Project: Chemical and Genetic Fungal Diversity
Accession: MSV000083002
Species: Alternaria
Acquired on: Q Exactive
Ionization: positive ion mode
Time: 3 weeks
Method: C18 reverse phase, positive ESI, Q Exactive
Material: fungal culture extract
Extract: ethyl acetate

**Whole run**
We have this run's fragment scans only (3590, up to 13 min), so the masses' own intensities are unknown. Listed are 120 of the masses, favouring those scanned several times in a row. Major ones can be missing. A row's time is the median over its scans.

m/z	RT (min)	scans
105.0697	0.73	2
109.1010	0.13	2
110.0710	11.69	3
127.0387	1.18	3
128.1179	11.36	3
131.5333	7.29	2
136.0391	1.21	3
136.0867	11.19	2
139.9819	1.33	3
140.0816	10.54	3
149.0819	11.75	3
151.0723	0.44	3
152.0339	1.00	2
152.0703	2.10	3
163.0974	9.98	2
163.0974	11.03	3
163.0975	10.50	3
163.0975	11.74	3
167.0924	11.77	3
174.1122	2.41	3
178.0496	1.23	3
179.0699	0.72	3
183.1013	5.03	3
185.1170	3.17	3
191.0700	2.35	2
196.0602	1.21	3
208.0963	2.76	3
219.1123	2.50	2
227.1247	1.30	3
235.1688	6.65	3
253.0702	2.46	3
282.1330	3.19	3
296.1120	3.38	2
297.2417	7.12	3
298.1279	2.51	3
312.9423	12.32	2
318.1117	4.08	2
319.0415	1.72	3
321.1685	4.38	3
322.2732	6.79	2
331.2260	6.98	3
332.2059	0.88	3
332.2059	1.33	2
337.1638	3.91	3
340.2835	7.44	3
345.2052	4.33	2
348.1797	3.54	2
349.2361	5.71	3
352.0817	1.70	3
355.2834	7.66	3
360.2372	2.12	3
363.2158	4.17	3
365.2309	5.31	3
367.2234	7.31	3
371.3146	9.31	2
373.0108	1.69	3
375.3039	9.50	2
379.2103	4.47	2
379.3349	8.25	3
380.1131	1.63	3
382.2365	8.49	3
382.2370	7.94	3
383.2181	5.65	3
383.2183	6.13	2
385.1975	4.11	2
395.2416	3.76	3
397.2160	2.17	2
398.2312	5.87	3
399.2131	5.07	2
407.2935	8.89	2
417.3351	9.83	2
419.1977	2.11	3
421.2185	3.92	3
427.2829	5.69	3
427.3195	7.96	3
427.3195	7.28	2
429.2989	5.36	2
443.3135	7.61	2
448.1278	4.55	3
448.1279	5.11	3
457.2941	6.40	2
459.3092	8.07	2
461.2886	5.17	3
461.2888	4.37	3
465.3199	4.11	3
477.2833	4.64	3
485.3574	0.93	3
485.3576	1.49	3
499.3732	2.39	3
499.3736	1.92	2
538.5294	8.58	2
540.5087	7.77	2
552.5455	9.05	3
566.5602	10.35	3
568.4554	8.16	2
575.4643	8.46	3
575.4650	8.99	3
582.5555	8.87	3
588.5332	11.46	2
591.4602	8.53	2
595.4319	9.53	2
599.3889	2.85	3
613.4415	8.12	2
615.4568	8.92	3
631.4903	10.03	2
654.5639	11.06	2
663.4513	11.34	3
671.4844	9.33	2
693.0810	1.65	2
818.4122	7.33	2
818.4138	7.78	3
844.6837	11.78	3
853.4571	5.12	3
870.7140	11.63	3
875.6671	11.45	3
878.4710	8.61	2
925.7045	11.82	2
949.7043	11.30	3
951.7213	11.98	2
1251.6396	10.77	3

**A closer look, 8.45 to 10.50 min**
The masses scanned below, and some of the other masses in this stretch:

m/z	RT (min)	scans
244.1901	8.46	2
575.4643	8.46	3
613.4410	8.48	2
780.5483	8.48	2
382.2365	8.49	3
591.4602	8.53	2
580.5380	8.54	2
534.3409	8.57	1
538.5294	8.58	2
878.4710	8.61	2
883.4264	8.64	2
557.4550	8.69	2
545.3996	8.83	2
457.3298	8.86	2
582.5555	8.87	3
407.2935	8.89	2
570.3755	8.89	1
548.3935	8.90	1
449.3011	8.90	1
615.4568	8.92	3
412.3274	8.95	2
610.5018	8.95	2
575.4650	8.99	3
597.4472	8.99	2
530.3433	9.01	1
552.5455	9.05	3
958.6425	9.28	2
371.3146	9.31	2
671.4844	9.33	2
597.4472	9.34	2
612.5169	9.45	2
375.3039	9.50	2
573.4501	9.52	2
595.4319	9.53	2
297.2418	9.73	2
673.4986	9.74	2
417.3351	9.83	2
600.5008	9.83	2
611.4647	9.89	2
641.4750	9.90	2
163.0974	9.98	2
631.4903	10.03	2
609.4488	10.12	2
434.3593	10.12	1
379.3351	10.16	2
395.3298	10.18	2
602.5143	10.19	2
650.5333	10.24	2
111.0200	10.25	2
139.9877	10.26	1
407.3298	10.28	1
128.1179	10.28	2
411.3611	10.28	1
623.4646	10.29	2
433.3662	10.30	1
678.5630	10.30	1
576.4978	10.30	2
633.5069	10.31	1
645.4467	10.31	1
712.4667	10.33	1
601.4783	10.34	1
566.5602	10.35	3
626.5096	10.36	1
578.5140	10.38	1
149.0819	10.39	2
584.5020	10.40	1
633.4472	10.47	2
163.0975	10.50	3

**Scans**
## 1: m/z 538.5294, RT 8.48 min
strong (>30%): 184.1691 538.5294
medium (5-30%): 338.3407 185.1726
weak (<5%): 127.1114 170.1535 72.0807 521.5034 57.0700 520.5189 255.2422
Ion C33H68N3O2+, likely [M+H]+ of C33H67N3O2; structure open. Likely class: Fatty Acyls.
Peak assignments: 127.1114: C8H15O+; 184.1691: C11H22NO+; 338.3407: C22H44NO+; 538.5294: C33H68N3O2+ (precursor)
Chance of each structure for C33H67N3O2 [M+H]+: CCCCCCCCCCCCCCCCCC(=O)NCCCCNCCCNC(=O)CCCCCCC (in silico), p=0.18; other, p=0.82

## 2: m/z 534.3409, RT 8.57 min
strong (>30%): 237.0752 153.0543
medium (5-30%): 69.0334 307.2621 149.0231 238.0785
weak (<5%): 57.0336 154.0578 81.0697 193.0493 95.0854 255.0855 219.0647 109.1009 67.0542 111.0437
Best ion formula, uncertain: C30H48NO7+.
Peak assignments: 57.0336: C3H5O+; 69.0334: C4H5O+; 149.0231: C8H5O3+; 153.0543: C8H9O3+; 237.0752: C12H13O5+; 307.2621: C20H35O2+

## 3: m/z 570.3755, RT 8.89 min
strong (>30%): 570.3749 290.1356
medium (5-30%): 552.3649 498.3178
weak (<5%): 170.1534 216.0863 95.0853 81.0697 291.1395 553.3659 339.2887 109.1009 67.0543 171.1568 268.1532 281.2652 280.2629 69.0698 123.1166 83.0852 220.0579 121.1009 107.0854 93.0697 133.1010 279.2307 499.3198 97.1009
Best ion formula, uncertain: C32H53NNaO6+.
Peak assignments: 67.0543: C5H7+; 81.0697: C6H9+; 95.0853: C7H11+; 109.1009: C8H13+; 170.1534: C10H20NO+; 216.0863: C9H14NO5+; 268.1532: C14H22NO4+; 290.1356: C14H21NNaO4+; 339.2887: C21H39O3+; 498.3178: C28H45NNaO5+ (C4H8O lost); 552.3649: C32H51NNaO5+ (H2O lost); 570.3749: C32H53NNaO6+ (precursor)

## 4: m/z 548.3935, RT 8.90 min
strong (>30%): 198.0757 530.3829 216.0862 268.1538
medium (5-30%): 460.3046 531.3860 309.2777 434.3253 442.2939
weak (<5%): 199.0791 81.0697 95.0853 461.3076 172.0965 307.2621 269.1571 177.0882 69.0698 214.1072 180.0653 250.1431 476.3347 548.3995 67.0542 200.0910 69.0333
Best ion formula, uncertain: C32H54NO6+. This ion alone may not settle the call.
Peak assignments: 198.0757: C9H12NO4+; 216.0862: C9H14NO5+; 268.1538: C14H22NO4+; 309.2777: C20H37O2+; 434.3253: C26H44NO4+; 460.3046: C27H42NO5+ (C5H12O lost); 530.3829: C32H52NO5+ (H2O lost); 548.3995: C32H54NO6+ (precursor)

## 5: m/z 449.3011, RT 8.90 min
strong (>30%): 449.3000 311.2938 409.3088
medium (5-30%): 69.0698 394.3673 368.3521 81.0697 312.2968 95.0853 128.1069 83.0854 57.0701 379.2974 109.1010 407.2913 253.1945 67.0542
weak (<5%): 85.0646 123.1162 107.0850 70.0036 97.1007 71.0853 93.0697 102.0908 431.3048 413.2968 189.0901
Ion formula C28H42NaO3+; adduct and structure open. This ion alone may not settle the call.
Peak assignments: 57.0701: C4H9+; 67.0542: C5H7+; 69.0698: C5H9+; 71.0853: C5H11+; 81.0697: C6H9+; 83.0854: C6H11+; 85.0646: C5H9O+; 93.0697: C7H9+; 95.0853: C7H11+; 97.1007: C7H13+; 107.0850: C8H11+; 109.1010: C8H13+; 123.1162: C9H15+; 189.0901: C12H13O2+; 253.1945: C19H25+; 311.2938: C20H39O2+; 379.2974: C25H40NaO+ (C3H2O2 lost); 407.2913: C26H40NaO2+ (C2H2O lost); 409.3088: C28H41O2+ (HNaO lost); 449.3000: C28H42NaO3+ (precursor)

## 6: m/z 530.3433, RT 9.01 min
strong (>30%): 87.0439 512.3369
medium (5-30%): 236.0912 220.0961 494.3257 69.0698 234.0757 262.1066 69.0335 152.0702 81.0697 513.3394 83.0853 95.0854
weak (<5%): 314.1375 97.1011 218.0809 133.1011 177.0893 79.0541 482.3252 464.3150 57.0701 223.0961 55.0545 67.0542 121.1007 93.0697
Fragments with one fitting formula: 152.0702 C8H10NO2+, 95.0854 C7H11+, 87.0439 C4H7O2+, 83.0853 C6H11+, 81.0697 C6H9+, 69.0698 C5H9+, 69.0335 C4H5O+.

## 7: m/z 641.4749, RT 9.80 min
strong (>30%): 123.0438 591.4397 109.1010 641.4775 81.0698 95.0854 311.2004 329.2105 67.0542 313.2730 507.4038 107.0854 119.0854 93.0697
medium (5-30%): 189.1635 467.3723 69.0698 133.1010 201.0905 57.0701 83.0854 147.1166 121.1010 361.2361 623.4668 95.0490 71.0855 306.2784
Best ion formula, uncertain: C40H65O6+.
Peak assignments: 57.0701: C4H9+; 67.0542: C5H7+; 69.0698: C5H9+; 71.0855: C5H11+; 81.0698: C6H9+; 83.0854: C6H11+; 93.0697: C7H9+; 95.0490: C6H7O+; 95.0854: C7H11+; 107.0854: C8H11+; 109.1010: C8H13+; 119.0854: C9H11+; 123.0438: C7H7O2+; 133.1010: C10H13+; 147.1166: C11H15+; 189.1635: C14H21+; 201.0905: C13H13O2+; 311.2004: C21H27O2+; 313.2730: C19H37O3+; 329.2105: C21H29O3+; 361.2361: C22H33O4+; 467.3723: C28H51O5+; 507.4038: C31H55O5+; 591.4397: C39H59O4+; 623.4668: C40H63O5+ (H2O lost); 641.4775: C40H65O6+ (precursor)
Chance of each structure for C40H64O6 [M+H]+: CCCCCC=CCC=CCCCCCCCC(=O)OCC(C)CCCC(C)C1=CCC2(C)OC3=C(CC12)C(=O)C(OC)CC3O (in silico), p=0.11; other, p=0.89

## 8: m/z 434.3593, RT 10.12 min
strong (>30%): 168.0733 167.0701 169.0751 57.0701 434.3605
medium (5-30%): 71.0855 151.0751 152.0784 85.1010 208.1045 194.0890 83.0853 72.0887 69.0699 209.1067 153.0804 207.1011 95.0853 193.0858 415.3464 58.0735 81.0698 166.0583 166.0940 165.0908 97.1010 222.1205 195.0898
Fragments with one fitting formula: 167.0701 C9H11O3+, 165.0908 C10H13O2+, 151.0751 C9H11O2+, 97.1010 C7H13+, 95.0853 C7H11+, 85.1010 C6H13+, 83.0853 C6H11+, 81.0698 C6H9+, 71.0855 C5H11+, 69.0699 C5H9+, 57.0701 C4H9+.

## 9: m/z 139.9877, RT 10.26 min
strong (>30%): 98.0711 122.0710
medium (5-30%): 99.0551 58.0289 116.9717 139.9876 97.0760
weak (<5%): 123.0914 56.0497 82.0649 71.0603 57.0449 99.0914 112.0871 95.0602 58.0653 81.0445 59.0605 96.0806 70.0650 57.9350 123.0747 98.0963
No confident match or formula.

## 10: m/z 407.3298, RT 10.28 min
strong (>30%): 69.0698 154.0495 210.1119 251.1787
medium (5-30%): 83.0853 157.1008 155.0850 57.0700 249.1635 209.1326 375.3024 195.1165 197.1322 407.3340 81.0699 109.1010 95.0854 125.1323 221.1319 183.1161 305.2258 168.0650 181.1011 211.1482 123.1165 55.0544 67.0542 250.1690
Best ion formula, uncertain: C29H43O+.
Peak assignments: 55.0544: C4H7+; 57.0700: C4H9+; 67.0542: C5H7+; 69.0698: C5H9+; 81.0699: C6H9+; 83.0853: C6H11+; 95.0854: C7H11+; 109.1010: C8H13+; 123.1165: C9H15+; 125.1323: C9H17+; 155.0850: C12H11+; 157.1008: C12H13+; 181.1011: C14H13+; 183.1161: C14H15+; 195.1165: C15H15+; 197.1322: C15H17+; 209.1326: C16H17+; 211.1482: C16H19+; 221.1319: C17H17+; 249.1635: C19H21+; 251.1787: C19H23+; 305.2258: C23H29+; 407.3340: C29H43O+ (precursor)
Chance of each structure for C29H46O3 [M+H-2H2O]+: COC1C=C2C(=CCC3(C)C2CCC3C(C)C=CC(C)C(C)C)C2(C)CCC(O)CC12O, p=0.17; other, p=0.83

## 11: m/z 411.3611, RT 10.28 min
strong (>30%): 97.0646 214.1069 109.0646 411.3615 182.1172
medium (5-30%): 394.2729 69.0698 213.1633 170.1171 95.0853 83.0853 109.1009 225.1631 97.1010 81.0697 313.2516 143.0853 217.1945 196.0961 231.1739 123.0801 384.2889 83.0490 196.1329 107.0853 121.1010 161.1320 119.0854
Best ion formula, uncertain: C29H47O+. This ion alone may not settle the call.
Peak assignments: 69.0698: C5H9+; 81.0697: C6H9+; 83.0490: C5H7O+; 83.0853: C6H11+; 95.0853: C7H11+; 97.0646: C6H9O+; 97.1010: C7H13+; 107.0853: C8H11+; 109.0646: C7H9O+; 109.1009: C8H13+; 119.0854: C9H11+; 123.0801: C8H11O+; 143.0853: C11H11+; 161.1320: C12H17+; 213.1633: C16H21+; 217.1945: C16H25+; 225.1631: C17H21+; 231.1739: C16H23O+; 313.2516: C22H33O+ (C7H14 lost); 411.3615: C29H47O+ (precursor)

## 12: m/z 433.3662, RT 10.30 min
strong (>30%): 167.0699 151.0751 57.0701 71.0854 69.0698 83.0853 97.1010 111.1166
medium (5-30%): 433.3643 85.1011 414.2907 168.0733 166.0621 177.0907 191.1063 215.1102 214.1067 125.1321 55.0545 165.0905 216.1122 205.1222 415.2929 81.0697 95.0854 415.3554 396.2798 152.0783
Best ion formula, uncertain: C28H49O3+. This scan alone may not settle the call.
Peak assignments: 55.0545: C4H7+; 57.0701: C4H9+; 69.0698: C5H9+; 71.0854: C5H11+; 81.0697: C6H9+; 83.0853: C6H11+; 85.1011: C6H13+; 95.0854: C7H11+; 97.1010: C7H13+; 111.1166: C8H15+; 125.1321: C9H17+; 151.0751: C9H11O2+; 165.0905: C10H13O2+; 166.0621: C9H10O3+•; 167.0699: C9H11O3+; 177.0907: C11H13O2+; 191.1063: C12H15O2+; 205.1222: C13H17O2+; 415.3554: C28H47O2+ (H2O lost); 433.3643: C28H49O3+ (precursor)

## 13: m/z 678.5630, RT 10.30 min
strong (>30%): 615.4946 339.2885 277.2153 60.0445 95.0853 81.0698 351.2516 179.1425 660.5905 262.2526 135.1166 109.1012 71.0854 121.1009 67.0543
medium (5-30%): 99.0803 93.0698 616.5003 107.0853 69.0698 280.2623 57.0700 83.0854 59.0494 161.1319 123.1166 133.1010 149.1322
Best ion formula, uncertain: C41H76NO6+. This scan alone may not settle the call.
Peak assignments: 57.0700: C4H9+; 59.0494: C3H7O+; 67.0543: C5H7+; 69.0698: C5H9+; 71.0854: C5H11+; 81.0698: C6H9+; 83.0854: C6H11+; 93.0698: C7H9+; 95.0853: C7H11+; 99.0803: C6H11O+; 107.0853: C8H11+; 109.1012: C8H13+; 123.1166: C9H15+; 133.1010: C10H13+; 135.1166: C10H15+; 149.1322: C11H17+; 161.1319: C12H17+; 179.1425: C12H19O+; 262.2526: C18H32N+; 277.2153: C18H29O2+; 280.2623: C18H34NO+; 339.2885: C21H39O3+; 351.2516: C21H35O4+

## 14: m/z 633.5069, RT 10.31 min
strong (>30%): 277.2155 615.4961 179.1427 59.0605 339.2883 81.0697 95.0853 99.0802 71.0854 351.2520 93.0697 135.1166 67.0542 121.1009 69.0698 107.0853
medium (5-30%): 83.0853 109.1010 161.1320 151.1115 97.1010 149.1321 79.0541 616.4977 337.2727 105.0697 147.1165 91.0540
Best ion formula, uncertain: C39H69O6+.
Peak assignments: 67.0542: C5H7+; 69.0698: C5H9+; 71.0854: C5H11+; 79.0541: C6H7+; 81.0697: C6H9+; 83.0853: C6H11+; 91.0540: C7H7+; 93.0697: C7H9+; 95.0853: C7H11+; 97.1010: C7H13+; 99.0802: C6H11O+; 105.0697: C8H9+; 107.0853: C8H11+; 109.1010: C8H13+; 135.1166: C10H15+; 147.1165: C11H15+; 149.1321: C11H17+; 151.1115: C10H15O+; 161.1320: C12H17+; 179.1427: C12H19O+; 277.2155: C18H29O2+; 337.2727: C21H37O3+; 339.2883: C21H39O3+; 351.2520: C21H35O4+; 615.4961: C39H67O5+ (H2O lost)

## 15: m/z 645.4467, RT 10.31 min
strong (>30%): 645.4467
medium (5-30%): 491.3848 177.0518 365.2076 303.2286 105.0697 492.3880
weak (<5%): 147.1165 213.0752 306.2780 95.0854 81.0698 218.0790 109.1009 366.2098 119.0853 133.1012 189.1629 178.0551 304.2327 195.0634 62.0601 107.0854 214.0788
Best ion formula, uncertain: C37H66KO6+.
Peak assignments: 81.0698: C6H9+; 95.0854: C7H11+; 105.0697: C8H9+; 109.1009: C8H13+; 119.0853: C9H11+; 147.1165: C11H15+; 213.0752: C10H13O5+; 365.2076: C19H34KO4+; 491.3848: C29H56KO3+; 645.4467: C37H66KO6+ (precursor)

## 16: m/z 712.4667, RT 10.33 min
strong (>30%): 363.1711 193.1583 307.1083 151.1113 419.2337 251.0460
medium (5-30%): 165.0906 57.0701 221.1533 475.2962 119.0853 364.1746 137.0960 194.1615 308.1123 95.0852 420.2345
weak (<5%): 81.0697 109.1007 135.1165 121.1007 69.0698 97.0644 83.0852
Fragments with one fitting formula: 151.1113 C10H15O+, 137.0960 C9H13O+, 119.0853 C9H11+, 95.0852 C7H11+, 57.0701 C4H9+.

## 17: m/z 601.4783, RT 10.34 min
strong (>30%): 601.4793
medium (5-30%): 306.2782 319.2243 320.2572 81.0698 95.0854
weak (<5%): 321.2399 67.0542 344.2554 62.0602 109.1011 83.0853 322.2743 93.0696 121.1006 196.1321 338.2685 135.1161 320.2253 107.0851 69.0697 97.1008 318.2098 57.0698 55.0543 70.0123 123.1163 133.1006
Ion C36H66NaO5+, likely [M+Na]+ of C36H66O5; structure open. This ion alone may not settle the call.
Peak assignments: 55.0543: C4H7+; 57.0698: C4H9+; 67.0542: C5H7+; 69.0697: C5H9+; 81.0698: C6H9+; 83.0853: C6H11+; 93.0696: C7H9+; 95.0854: C7H11+; 97.1008: C7H13+; 107.0851: C8H11+; 109.1011: C8H13+; 123.1163: C9H15+; 133.1006: C10H13+; 135.1161: C10H15+; 319.2243: C18H32NaO3+; 321.2399: C18H34NaO3+; 601.4793: C36H66NaO5+ (precursor)

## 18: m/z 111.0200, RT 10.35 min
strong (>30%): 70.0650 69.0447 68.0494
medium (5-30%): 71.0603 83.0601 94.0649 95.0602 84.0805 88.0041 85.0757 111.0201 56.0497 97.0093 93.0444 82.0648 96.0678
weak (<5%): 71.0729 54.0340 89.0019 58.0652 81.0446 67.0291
Not annotated.

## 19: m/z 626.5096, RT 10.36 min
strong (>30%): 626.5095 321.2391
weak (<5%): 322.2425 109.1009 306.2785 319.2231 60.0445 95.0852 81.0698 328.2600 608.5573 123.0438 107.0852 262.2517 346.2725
Best ion formula, uncertain: C38H69NNaO4+. This ion alone may not settle the call.
Peak assignments: 60.0445: C2H6NO+; 109.1009: C8H13+; 306.2785: C20H36NO+; 319.2231: C18H32NaO3+; 321.2391: C18H34NaO3+; 626.5095: C38H69NNaO4+ (precursor)

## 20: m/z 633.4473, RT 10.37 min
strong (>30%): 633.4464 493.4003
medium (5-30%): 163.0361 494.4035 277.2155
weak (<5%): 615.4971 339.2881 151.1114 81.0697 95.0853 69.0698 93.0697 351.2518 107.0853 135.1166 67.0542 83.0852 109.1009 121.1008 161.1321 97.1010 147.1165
Ion C39H62NaO5+, likely [M+Na]+ of C39H62O5; structure open. This scan alone may not settle the call.
Peak assignments: 81.0697: C6H9+; 151.1114: C10H15O+; 163.0361: C7H8NaO3+; 277.2155: C18H29O2+; 339.2881: C21H39O3+; 493.4003: C32H54NaO2+; 633.4464: C39H62NaO5+ (precursor)

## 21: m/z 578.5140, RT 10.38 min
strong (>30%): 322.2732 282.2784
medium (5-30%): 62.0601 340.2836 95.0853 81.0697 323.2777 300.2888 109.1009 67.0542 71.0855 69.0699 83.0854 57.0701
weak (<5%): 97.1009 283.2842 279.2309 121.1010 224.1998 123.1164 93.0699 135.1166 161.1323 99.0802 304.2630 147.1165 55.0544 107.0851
Best ion formula, uncertain: C36H68NO4+. This scan alone may not settle the call.
Peak assignments: 57.0701: C4H9+; 62.0601: C2H8NO+; 67.0542: C5H7+; 69.0699: C5H9+; 71.0855: C5H11+; 81.0697: C6H9+; 83.0854: C6H11+; 95.0853: C7H11+; 97.1009: C7H13+; 109.1009: C8H13+; 279.2309: C18H31O2+; 282.2784: C18H36NO+; 300.2888: C18H38NO2+; 322.2732: C20H36NO2+; 340.2836: C20H38NO3+

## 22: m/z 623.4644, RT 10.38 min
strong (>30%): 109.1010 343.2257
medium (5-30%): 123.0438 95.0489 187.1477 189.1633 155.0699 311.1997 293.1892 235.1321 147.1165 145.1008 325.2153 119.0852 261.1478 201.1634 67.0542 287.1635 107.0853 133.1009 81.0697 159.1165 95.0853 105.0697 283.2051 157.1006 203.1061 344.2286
Tentative formulas, best first: C40H63O5+, score 0.42. Fragments with one fitting formula: 159.1165 C12H15+, 157.1006 C12H13+, 155.0699 C8H11O3+, 147.1165 C11H15+, 145.1008 C11H13+, 133.1009 C10H13+, 123.0438 C7H7O2+, 119.0852 C9H11+, 109.1010 C8H13+, 107.0853 C8H11+, 105.0697 C8H9+, 95.0853 C7H11+, 95.0489 C6H7O+, 81.0697 C6H9+, 67.0542 C5H7+.

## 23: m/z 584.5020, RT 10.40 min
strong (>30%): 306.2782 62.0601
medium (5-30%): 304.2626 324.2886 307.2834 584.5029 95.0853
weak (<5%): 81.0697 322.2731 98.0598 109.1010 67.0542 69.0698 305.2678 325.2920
Ion C38H66NO3+, likely [M+H]+ of C38H65NO3; structure open.
Peak assignments: 62.0601: C2H8NO+; 81.0697: C6H9+; 95.0853: C7H11+; 304.2626: C20H34NO+; 306.2782: C20H36NO+; 324.2886: C20H38NO2+; 584.5029: C38H66NO3+ (precursor)
Chance of each structure for C38H65NO3 [M+H]+: CCC=CCC=CCC=CCCCCCCCC(=O)OCCNC(=O)CCCCCCCC=CCC=CCCCCC (in silico), p=0.10; CCC=CCC=CCC=CCCCCCCCC(=O)N(CCO)C(=O)CCCCCCCC=CCC=CCCCCC (in silico), p=0.05; other, p=0.85

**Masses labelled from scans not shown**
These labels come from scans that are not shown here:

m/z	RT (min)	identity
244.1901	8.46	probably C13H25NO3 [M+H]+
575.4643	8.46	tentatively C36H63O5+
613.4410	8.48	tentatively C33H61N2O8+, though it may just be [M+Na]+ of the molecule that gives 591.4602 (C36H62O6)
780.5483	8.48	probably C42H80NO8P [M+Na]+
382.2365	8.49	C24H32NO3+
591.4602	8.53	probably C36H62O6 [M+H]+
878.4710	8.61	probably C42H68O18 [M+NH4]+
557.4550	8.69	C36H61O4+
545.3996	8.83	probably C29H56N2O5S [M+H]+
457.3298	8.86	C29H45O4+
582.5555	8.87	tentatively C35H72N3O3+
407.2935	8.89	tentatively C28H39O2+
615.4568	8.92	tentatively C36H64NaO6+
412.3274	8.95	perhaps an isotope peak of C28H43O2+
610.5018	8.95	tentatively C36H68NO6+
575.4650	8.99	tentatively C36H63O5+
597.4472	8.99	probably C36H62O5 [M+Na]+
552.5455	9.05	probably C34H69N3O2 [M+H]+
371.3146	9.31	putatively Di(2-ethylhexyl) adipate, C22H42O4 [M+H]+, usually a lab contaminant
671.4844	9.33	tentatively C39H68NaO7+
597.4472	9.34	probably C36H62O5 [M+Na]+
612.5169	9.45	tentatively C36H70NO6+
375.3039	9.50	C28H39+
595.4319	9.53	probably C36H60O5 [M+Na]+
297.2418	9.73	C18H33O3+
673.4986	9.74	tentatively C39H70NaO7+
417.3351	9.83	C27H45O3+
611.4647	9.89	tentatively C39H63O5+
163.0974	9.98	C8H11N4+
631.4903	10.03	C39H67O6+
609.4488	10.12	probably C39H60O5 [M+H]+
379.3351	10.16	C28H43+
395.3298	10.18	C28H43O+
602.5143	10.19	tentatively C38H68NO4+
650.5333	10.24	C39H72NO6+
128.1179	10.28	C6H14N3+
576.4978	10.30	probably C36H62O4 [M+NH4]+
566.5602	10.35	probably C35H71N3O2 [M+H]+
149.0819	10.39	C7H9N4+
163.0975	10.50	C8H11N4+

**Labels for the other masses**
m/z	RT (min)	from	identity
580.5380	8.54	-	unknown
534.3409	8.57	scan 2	tentatively C30H48NO7+
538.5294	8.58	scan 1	probably C33H67N3O2 [M+H]+
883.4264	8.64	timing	probably [M+Na]+ of the molecule that gives 878.4710 (C42H68O18)
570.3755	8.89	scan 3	tentatively C32H53NNaO6+
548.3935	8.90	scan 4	tentatively C32H54NO6+
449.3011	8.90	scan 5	probably C28H42NaO3+
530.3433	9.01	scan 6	unknown
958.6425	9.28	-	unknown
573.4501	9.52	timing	probably [M+H]+ of the molecule that gives 595.4319 (C36H60O5)
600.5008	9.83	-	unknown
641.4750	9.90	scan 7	tentatively C40H65O6+
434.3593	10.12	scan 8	unknown
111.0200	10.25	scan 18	unknown
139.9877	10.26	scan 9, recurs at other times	unknown (perhaps background, or a peak's tail)
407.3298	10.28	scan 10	tentatively C29H43O+
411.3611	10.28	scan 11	tentatively C29H47O+
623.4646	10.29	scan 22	unknown
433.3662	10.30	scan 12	tentatively C28H49O3+
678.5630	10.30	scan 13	tentatively C41H76NO6+
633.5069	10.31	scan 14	tentatively C39H69O6+
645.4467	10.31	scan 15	tentatively C37H66KO6+
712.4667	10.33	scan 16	unknown
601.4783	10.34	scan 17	probably C36H66O5 [M+Na]+
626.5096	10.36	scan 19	tentatively C38H69NNaO4+
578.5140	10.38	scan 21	tentatively C36H68NO4+
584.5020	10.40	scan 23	probably C38H65NO3 [M+H]+
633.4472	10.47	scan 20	probably C39H62O5 [M+Na]+

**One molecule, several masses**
- At 8.61 min, 2 masses probably come from one molecule, C42H68O18: 878.4710 [M+NH4]+ and 883.4264 [M+Na]+.
- At 9.53 min, 2 masses probably come from one molecule, C36H60O5: 595.4319 [M+Na]+ and 573.4501 [M+H]+.